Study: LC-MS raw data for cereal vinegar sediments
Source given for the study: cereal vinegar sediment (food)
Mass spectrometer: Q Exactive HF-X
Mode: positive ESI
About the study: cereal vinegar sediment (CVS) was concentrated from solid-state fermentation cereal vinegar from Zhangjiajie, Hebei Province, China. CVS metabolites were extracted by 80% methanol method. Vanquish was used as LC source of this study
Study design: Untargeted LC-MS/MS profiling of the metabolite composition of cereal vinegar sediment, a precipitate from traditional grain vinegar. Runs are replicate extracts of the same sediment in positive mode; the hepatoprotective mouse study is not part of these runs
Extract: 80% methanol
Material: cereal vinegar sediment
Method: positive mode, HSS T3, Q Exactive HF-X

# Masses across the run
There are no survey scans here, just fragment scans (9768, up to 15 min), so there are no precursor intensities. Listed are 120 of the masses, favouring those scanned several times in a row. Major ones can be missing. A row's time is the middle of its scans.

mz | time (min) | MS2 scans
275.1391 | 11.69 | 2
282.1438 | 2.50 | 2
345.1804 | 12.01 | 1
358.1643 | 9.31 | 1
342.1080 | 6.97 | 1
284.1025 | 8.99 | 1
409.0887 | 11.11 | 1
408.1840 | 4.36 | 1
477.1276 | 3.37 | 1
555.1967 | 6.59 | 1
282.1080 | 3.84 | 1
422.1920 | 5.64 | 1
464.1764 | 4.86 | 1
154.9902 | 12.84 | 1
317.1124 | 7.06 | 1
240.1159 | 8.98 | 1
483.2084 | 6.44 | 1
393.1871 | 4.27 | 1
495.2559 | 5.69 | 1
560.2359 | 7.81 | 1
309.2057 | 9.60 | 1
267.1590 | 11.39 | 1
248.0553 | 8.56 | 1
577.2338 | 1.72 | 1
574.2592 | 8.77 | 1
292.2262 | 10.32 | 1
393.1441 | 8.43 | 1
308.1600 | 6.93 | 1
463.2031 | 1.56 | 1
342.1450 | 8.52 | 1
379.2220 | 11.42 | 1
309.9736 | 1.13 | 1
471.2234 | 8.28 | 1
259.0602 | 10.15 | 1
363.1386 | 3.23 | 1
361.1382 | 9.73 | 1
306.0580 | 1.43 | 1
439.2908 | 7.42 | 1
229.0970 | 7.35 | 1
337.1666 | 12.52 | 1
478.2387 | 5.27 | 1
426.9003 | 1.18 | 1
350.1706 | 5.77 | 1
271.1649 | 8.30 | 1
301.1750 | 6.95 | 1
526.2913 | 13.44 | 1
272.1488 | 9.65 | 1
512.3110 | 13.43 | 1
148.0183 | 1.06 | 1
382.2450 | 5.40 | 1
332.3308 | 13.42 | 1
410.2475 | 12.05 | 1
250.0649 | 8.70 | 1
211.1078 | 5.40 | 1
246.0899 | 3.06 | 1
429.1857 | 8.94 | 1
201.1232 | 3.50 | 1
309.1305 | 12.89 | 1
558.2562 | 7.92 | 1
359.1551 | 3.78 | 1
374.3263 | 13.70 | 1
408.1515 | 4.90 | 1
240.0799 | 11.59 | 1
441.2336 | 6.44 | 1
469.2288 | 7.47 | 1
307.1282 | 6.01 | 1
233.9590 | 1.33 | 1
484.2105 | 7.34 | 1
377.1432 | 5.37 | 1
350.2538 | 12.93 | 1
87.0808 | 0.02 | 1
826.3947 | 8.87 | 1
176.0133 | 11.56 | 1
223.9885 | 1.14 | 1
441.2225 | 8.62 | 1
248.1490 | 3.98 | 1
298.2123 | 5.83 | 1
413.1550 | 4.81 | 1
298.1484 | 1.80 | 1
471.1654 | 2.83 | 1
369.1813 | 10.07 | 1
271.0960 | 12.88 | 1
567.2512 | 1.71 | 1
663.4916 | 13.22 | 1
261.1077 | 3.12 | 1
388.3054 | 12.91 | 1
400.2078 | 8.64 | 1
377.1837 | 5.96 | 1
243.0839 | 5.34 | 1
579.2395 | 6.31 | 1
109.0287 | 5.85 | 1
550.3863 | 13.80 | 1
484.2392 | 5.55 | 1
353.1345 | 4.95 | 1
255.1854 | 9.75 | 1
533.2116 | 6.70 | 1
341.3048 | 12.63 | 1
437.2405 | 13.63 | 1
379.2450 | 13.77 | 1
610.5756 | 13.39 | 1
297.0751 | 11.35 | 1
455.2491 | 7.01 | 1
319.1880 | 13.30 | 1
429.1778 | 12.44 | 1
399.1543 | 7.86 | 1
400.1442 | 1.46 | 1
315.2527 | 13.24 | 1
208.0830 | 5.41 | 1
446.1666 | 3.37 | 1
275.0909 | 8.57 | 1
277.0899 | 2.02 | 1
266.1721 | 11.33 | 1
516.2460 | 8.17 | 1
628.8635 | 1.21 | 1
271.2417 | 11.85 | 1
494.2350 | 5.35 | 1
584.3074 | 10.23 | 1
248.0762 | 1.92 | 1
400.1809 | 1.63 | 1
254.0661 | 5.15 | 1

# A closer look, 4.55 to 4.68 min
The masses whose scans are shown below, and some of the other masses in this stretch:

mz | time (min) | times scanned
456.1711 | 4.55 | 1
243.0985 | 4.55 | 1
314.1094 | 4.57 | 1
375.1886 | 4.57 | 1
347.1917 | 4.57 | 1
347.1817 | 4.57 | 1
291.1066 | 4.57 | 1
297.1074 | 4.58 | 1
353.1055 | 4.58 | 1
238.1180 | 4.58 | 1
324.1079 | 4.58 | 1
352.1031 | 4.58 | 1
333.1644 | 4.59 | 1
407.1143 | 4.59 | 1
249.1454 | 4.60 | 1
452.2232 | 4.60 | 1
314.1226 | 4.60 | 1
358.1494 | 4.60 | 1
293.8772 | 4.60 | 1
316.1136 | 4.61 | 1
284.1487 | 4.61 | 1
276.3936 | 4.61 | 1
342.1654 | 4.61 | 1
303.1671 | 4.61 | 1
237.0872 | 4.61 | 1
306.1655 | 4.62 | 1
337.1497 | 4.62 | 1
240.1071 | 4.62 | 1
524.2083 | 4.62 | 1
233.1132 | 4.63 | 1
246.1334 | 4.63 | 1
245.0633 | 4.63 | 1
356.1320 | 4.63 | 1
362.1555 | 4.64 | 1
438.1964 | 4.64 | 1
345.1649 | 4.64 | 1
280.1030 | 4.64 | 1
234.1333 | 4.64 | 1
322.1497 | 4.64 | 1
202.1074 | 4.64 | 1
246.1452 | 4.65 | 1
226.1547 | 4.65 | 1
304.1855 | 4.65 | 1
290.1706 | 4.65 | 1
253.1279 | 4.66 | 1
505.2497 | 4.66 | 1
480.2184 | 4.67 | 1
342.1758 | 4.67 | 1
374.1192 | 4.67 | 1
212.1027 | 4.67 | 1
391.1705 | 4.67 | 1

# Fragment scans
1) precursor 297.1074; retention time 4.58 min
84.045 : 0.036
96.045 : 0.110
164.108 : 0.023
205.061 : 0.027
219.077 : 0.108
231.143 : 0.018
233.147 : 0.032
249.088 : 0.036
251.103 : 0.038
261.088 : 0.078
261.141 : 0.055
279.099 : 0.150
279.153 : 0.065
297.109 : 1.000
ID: C13H17N2O6+ fits the precursor's mass; [M+H]+ of C13H16N2O6. Structure not assigned.
Assigned peaks:
- 297.109 = C13H17N2O6+ precursor
- 279.099 = C13H15N2O5+ loss of H2O
- 261.088 = C13H13N2O4+ loss of 2 H2O
- 251.103 = C12H15N2O4+ loss of CH2O2
- 249.088 = C12H13N2O4+ loss of CH4O2
- 219.077 = C11H11N2O3+ loss of C2H6O3
- 205.061 = C10H9N2O3+ loss of C3H8O3
- 164.108 = C10H14NO+ loss of C3H3NO5
- 96.045 = C5H6NO+
- 84.045 = C4H6NO+

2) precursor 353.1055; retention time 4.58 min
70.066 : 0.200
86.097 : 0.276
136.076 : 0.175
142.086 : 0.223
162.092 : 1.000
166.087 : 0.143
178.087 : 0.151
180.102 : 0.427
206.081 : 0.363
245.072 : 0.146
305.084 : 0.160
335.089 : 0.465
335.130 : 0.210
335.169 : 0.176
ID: Fragments with one fitting formula: 142.086 C7H12NO2+, 86.097 C5H12N+, 70.066 C4H8N+. Formula: undetermined. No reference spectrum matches.

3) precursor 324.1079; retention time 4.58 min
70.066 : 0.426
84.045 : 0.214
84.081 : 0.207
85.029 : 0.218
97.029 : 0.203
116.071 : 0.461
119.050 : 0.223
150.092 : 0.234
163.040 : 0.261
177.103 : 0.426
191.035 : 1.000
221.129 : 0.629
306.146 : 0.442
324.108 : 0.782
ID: Best ion formula, uncertain: C15H18NO7+. This spectrum alone may not be enough to confirm it. Confidence 0.70.
Assigned peaks:
- 324.108 = C15H18NO7+ precursor
- 191.035 = C10H7O4+ loss of C5H11NO3
- 163.040 = C9H7O3+ loss of C6H11NO4
- 150.092 = C9H12NO+ loss of C6H6O6
- 119.050 = C8H7O+
- 116.071 = C5H10NO2+
- 97.029 = C5H5O2+
- 85.029 = C4H5O2+
- 84.081 = C5H10N+
- 84.045 = C4H6NO+
- 70.066 = C4H8N+

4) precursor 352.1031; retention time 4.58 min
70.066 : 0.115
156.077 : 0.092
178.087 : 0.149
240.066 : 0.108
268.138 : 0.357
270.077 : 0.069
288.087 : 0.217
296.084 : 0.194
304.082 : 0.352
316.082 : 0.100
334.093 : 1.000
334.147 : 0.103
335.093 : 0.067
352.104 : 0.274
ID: Precursor loses 2 H2O to 316.082. Fragments with one fitting formula: 156.077 C6H10N3O2+, 70.066 C4H8N+. Formula: undetermined. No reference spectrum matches.

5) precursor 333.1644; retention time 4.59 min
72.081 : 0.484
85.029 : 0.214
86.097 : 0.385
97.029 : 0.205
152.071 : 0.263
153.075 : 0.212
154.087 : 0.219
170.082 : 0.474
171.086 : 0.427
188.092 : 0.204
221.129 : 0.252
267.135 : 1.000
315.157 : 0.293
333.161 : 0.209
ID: Best ion formula, uncertain: C14H25N2O7+. Confidence 0.54.
Assigned peaks:
- 315.157 = C14H23N2O6+ loss of H2O
- 267.135 = C13H19N2O4+
- 221.129 = C12H17N2O2+
- 188.092 = C8H14NO4+ loss of C6H11NO3
- 170.082 = C8H12NO3+ loss of C6H13NO4
- 154.087 = C8H12NO2+ loss of C6H13NO5
- 152.071 = C8H10NO2+ loss of C6H15NO5
- 97.029 = C5H5O2+
- 86.097 = C5H12N+
- 85.029 = C4H5O2+
- 72.081 = C4H10N+

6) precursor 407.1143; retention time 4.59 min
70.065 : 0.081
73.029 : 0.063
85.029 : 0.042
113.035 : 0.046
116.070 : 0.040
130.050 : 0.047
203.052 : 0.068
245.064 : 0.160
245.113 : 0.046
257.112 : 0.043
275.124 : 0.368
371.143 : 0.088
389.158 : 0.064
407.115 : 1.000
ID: Precursor loses C6H10O5 to 245.064. Fragments with one fitting formula: 130.050 C5H8NO3+, 113.035 C4H5N2O2+, 85.029 C4H5O2+, 73.029 C3H5O2+, 70.065 C4H8N+. Formula: undetermined. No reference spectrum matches.

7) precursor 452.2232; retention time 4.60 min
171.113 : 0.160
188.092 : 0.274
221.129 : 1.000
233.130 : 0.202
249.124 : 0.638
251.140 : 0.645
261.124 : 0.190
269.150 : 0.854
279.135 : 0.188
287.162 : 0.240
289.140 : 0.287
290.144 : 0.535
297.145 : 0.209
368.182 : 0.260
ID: Fragments with one fitting formula: 171.113 C8H15N2O2+. Formula: undetermined. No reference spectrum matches.

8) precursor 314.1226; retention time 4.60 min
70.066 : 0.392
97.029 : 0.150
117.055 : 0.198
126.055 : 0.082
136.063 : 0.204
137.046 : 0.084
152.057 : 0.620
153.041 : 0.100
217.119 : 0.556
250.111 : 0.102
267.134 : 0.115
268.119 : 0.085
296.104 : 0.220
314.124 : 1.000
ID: Best ion formula, uncertain: C14H20NO7+. This spectrum alone may not be enough to confirm it.

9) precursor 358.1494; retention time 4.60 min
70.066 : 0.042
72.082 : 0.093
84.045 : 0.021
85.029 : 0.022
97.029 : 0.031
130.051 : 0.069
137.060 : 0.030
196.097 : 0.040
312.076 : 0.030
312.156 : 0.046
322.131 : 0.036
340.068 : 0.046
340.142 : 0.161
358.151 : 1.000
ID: Best ion formula, uncertain: C16H24NO8+. Confidence 0.72.
Assigned peaks:
- 358.151 = C16H24NO8+ precursor
- 196.097 = C10H14NO3+ loss of C6H10O5
- 137.060 = C8H9O2+
- 130.051 = C5H8NO3+
- 97.029 = C5H5O2+
- 85.029 = C4H5O2+
- 84.045 = C4H6NO+
- 72.082 = C4H10N+
- 70.066 = C4H8N+

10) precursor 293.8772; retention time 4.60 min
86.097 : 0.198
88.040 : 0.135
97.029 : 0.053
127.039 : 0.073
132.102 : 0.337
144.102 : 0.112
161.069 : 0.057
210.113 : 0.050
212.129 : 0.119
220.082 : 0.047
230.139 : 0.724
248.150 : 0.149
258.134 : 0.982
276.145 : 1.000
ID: Fragments with one fitting formula: 88.040 C3H6NO2+, 86.097 C5H12N+. Formula: undetermined. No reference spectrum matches.

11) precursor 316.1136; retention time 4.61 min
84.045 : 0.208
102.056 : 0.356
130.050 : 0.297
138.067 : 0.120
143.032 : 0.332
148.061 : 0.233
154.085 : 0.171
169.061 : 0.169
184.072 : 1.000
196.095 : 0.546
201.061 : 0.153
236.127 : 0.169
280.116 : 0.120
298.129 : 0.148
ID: Precursor loses C5H8O4 to 184.072. Ranked ion formulas (unconfirmed): C12H18N3O7+ 0.71. The first would be C12H17N3O7 as [M+H]+. Under C12H18N3O7+: fragments: 169.061 C7H9N2O3+, 148.061 C5H10NO4+, 138.067 C6H8N3O+, 130.050 C5H8NO3+, 102.056 C4H8NO2+, 84.045 C4H6NO+. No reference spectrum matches.

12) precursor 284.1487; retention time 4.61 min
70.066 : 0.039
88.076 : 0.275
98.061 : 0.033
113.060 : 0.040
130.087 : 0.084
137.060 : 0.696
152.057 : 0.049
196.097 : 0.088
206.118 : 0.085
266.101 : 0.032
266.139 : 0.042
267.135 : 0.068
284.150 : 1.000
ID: Likely formula C14H21NO5 ([M+H]+, ion C14H22NO5+). Confidence 0.90.
Assigned peaks:
- 284.150 = C14H22NO5+ precursor
- 206.118 = C12H16NO2+ loss of C2H6O3
- 196.097 = C10H14NO3+ loss of C4H8O2
- 137.060 = C8H9O2+ loss of C6H13NO3
- 130.087 = C6H12NO2+ loss of C8H10O3
- 113.060 = C6H9O2+ loss of C8H13NO3
- 98.061 = C5H8NO+ loss of C9H14O4
- 88.076 = C4H10NO+ loss of C10H12O4
- 70.066 = C4H8N+

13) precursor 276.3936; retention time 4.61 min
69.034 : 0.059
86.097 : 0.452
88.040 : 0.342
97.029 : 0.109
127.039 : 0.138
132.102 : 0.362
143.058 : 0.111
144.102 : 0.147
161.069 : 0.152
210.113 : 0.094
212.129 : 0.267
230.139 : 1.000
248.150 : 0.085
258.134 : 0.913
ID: Formula: undetermined. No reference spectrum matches.

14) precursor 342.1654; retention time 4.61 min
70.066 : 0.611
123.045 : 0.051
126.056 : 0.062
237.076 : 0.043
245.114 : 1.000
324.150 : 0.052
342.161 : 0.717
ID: Fragments with one fitting formula: 126.056 C6H8NO2+, 123.045 C7H7O2+, 70.066 C4H8N+. Ranked ion formulas (unconfirmed): C15H24N3O6+ 0.43. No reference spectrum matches.

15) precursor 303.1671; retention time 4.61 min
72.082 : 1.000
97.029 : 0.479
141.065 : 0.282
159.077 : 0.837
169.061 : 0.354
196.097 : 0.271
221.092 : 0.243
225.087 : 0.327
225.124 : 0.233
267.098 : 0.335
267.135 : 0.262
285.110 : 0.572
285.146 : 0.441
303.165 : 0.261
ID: Fragments with one fitting formula: 169.061 C7H9N2O3+, 159.077 C6H11N2O3+, 97.029 C5H5O2+. Formula: undetermined. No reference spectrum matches.

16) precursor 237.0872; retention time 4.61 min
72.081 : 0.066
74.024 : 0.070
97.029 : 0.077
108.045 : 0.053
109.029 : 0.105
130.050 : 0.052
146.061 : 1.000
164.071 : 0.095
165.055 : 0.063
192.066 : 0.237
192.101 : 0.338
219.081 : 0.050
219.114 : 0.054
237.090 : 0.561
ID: Precursor loses CH3NO to 192.066. Fragments with one fitting formula: 130.050 C5H8NO3+, 109.029 C6H5O2+, 108.045 C6H6NO+, 97.029 C5H5O2+, 74.024 C2H4NO2+, 72.081 C4H10N+. Formula: undetermined. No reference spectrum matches.

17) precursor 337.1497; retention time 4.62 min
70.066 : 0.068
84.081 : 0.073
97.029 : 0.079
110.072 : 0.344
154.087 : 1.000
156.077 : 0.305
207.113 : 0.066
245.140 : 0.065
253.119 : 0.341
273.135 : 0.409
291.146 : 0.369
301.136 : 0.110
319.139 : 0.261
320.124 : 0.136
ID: Precursor loses NH3 to 320.124, CH2O2 to 291.146, CH2O2 + H2O to 273.135. Ranked ion formulas (unconfirmed): C15H21N4O5+ 0.87. The first would be C15H20N4O5 as [M+H]+. Under C15H21N4O5+: assigned product ions: 291.146 C14H19N4O3+, 273.135 C14H17N4O2+, 253.119 C12H17N2O4+, 207.113 C11H15N2O2+, 156.077 C6H10N3O2+, 154.087 C8H12NO2+, 110.072 C5H8N3+, 97.029 C5H5O2+, 84.081 C5H10N+, 70.066 C4H8N+. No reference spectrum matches.

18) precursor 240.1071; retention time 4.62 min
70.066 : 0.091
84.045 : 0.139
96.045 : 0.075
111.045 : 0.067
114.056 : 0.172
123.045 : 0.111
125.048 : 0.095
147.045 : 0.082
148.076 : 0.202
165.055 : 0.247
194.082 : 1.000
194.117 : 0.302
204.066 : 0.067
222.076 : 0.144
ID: Fragments with one fitting formula: 123.045 C7H7O2+, 114.056 C5H8NO2+, 111.045 C6H7O2+, 96.045 C5H6NO+, 84.045 C4H6NO+, 70.066 C4H8N+. Formula: undetermined. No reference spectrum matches.

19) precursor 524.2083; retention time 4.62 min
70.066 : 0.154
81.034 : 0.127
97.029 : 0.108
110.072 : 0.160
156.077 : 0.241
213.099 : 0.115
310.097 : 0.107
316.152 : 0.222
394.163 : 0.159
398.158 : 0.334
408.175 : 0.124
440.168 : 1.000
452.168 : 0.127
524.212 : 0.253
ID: Fragments with one fitting formula: 156.077 C6H10N3O2+, 110.072 C5H8N3+, 97.029 C5H5O2+, 81.034 C5H5O+, 70.066 C4H8N+. Formula: undetermined. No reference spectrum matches.

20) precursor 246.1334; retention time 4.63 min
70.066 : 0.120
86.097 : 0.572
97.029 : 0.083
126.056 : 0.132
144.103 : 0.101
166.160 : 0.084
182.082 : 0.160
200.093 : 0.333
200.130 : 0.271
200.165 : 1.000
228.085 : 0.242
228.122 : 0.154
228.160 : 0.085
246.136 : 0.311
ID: The ion is C11H20NO5+. Confidence 1.00.
Assigned peaks:
- 246.136 = C11H20NO5+ precursor
- 200.130 = C10H18NO3+ loss of CH2O2
- 200.093 = C9H14NO4+ loss of C2H6O
- 182.082 = C9H12NO3+
- 144.103 = C7H14NO2+ loss of C4H6O3
- 126.056 = C6H8NO2+ loss of C5H12O3
- 97.029 = C5H5O2+ loss of C6H15NO3
- 86.097 = C5H12N+ loss of C6H8O5
- 70.066 = C4H8N+ loss of C7H12O5

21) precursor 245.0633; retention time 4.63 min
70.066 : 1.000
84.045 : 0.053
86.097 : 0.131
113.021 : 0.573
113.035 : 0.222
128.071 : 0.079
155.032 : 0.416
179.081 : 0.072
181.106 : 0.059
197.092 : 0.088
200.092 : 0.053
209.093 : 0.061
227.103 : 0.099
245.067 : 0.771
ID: Precursor loses C5H8O4 to 113.021. Fragments with one fitting formula: 113.035 C4H5N2O2+, 84.045 C4H6NO+. Formula: undetermined. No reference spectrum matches.

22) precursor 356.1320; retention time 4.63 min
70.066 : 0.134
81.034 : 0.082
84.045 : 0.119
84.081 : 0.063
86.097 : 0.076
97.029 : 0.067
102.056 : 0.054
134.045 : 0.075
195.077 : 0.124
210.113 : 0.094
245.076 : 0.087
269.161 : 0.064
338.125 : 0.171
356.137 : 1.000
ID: Fragments with one fitting formula: 102.056 C4H8NO2+, 97.029 C5H5O2+, 86.097 C5H12N+, 84.081 C5H10N+, 84.045 C4H6NO+, 81.034 C5H5O+. Formula: undetermined. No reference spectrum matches.

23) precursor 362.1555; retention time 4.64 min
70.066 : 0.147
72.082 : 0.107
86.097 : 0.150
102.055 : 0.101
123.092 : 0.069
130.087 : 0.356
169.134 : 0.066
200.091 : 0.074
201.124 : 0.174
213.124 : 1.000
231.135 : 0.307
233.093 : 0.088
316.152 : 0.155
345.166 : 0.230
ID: Likely formula C14H23N3O8 ([M+H]+, ion C14H24N3O8+). Confidence 0.85.
Assigned peaks:
- 316.152 = C13H22N3O6+ loss of CH2O2
- 233.093 = C12H13N2O3+
- 231.135 = C10H19N2O4+ loss of C4H5NO4
- 213.124 = C10H17N2O3+ loss of C4H7NO5
- 201.124 = C9H17N2O3+ loss of C5H7NO5
- 169.134 = C9H17N2O+ loss of C5H7NO7
- 130.087 = C6H12NO2+
- 123.092 = C7H11N2+
- 102.055 = C4H8NO2+
- 86.097 = C5H12N+
- 72.082 = C4H10N+
- 70.066 = C4H8N+

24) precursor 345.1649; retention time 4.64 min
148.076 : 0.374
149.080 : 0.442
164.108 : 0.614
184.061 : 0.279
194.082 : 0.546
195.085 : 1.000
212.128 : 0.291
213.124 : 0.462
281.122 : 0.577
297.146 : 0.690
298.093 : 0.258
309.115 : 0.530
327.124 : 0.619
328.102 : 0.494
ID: Precursor loses C5H8O4 to 213.124. Fragments with one fitting formula: 164.108 C10H14NO+, 148.076 C9H10NO+. Formula: undetermined. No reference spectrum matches.

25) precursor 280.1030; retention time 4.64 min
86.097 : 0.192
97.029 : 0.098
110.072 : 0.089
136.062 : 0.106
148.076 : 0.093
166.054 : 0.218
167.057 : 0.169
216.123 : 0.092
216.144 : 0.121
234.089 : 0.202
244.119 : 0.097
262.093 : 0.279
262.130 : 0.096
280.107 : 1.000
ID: Precursor loses H2O to 262.093. Fragments with one fitting formula: 167.057 C6H7N4O2+, 110.072 C5H8N3+, 97.029 C5H5O2+, 86.097 C5H12N+. Formula: undetermined. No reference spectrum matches.

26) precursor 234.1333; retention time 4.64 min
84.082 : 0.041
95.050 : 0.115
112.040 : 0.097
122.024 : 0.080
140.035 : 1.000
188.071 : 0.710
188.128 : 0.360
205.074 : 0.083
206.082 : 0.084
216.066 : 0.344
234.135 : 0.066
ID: The ion is C10H20NO5+. Some main peaks are unassigned, so the spectrum may be mixed.

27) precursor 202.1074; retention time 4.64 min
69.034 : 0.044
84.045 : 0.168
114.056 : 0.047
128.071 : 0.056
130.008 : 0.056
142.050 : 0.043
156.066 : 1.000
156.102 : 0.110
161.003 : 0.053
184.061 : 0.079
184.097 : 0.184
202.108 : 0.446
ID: The ion is C9H16NO4+. Confidence 1.00. Likely class: Carboxylic acids and derivatives.
Assigned peaks:
- 202.108 = C9H16NO4+ precursor
- 184.097 = C9H14NO3+ loss of H2O
- 156.102 = C8H14NO2+ loss of CH2O2
- 156.066 = C7H10NO3+ loss of C2H6O
- 142.050 = C6H8NO3+ loss of C3H8O
- 128.071 = C6H10NO2+ loss of C3H6O2
- 114.056 = C5H8NO2+ loss of C4H8O2
- 84.045 = C4H6NO+ loss of C5H10O3
- 69.034 = C4H5O+ loss of C5H11NO3

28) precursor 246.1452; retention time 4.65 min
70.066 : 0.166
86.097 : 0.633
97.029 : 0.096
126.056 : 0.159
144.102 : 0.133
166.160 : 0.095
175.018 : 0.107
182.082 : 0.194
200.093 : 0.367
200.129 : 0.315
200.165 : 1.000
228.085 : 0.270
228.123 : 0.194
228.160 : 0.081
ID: Fragments with one fitting formula: 144.102 C7H14NO2+, 126.056 C6H8NO2+, 97.029 C5H5O2+, 86.097 C5H12N+. Formula: undetermined. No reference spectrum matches.

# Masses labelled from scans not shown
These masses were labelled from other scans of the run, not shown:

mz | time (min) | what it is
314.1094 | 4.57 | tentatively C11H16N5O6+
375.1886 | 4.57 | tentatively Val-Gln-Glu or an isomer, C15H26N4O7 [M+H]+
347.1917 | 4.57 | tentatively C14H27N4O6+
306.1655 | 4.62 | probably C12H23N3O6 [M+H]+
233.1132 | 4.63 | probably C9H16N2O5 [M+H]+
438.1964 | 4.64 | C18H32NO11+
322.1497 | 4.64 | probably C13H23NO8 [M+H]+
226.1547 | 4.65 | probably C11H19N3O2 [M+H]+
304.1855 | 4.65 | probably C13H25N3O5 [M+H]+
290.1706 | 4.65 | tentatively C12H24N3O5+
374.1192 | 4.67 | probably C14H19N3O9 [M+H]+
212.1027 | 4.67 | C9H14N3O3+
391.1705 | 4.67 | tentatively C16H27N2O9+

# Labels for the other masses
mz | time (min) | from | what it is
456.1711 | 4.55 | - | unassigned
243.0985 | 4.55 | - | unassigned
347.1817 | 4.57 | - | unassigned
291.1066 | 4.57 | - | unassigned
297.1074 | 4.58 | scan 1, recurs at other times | probably C13H16N2O6 [M+H]+ (perhaps background, or a peak's tail)
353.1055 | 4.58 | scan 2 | unassigned
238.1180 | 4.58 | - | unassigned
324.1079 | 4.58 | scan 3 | tentatively C15H18NO7+
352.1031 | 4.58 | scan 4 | unassigned
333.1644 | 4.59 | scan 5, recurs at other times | tentatively C14H25N2O7+ (perhaps background, or a peak's tail)
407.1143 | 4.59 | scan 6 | unassigned
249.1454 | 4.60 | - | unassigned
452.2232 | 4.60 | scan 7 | unassigned
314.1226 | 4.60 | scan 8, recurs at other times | tentatively C14H20NO7+ (perhaps background, or a peak's tail)
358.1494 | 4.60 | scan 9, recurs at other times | tentatively C16H24NO8+ (perhaps background, or a peak's tail)
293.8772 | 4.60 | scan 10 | unassigned
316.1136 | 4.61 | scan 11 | unassigned
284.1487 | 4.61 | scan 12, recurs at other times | probably C14H21NO5 [M+H]+ (perhaps background, or a peak's tail)
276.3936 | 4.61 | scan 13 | unassigned
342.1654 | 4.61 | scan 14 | unassigned
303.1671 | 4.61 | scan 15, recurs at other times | unassigned (perhaps background, or a peak's tail)
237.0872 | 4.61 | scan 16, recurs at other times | unassigned (perhaps background, or a peak's tail)
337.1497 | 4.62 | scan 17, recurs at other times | unassigned (perhaps background, or a peak's tail)
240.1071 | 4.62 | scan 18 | unassigned
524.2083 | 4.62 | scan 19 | unassigned
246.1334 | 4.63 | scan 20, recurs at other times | C11H20NO5+ (perhaps background, or a peak's tail)
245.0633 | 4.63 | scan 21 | unassigned
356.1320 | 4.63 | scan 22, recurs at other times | unassigned (perhaps background, or a peak's tail)
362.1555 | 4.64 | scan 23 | probably C14H23N3O8 [M+H]+
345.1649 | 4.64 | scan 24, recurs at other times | unassigned (perhaps background, or a peak's tail)
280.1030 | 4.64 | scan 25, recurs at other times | unassigned (perhaps background, or a peak's tail)
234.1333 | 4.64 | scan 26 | probably C10H20NO5+ (the spectrum may be mixed)
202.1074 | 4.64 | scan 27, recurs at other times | C9H16NO4+ (perhaps background, or a peak's tail)
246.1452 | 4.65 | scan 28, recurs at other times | unassigned (perhaps background, or a peak's tail)
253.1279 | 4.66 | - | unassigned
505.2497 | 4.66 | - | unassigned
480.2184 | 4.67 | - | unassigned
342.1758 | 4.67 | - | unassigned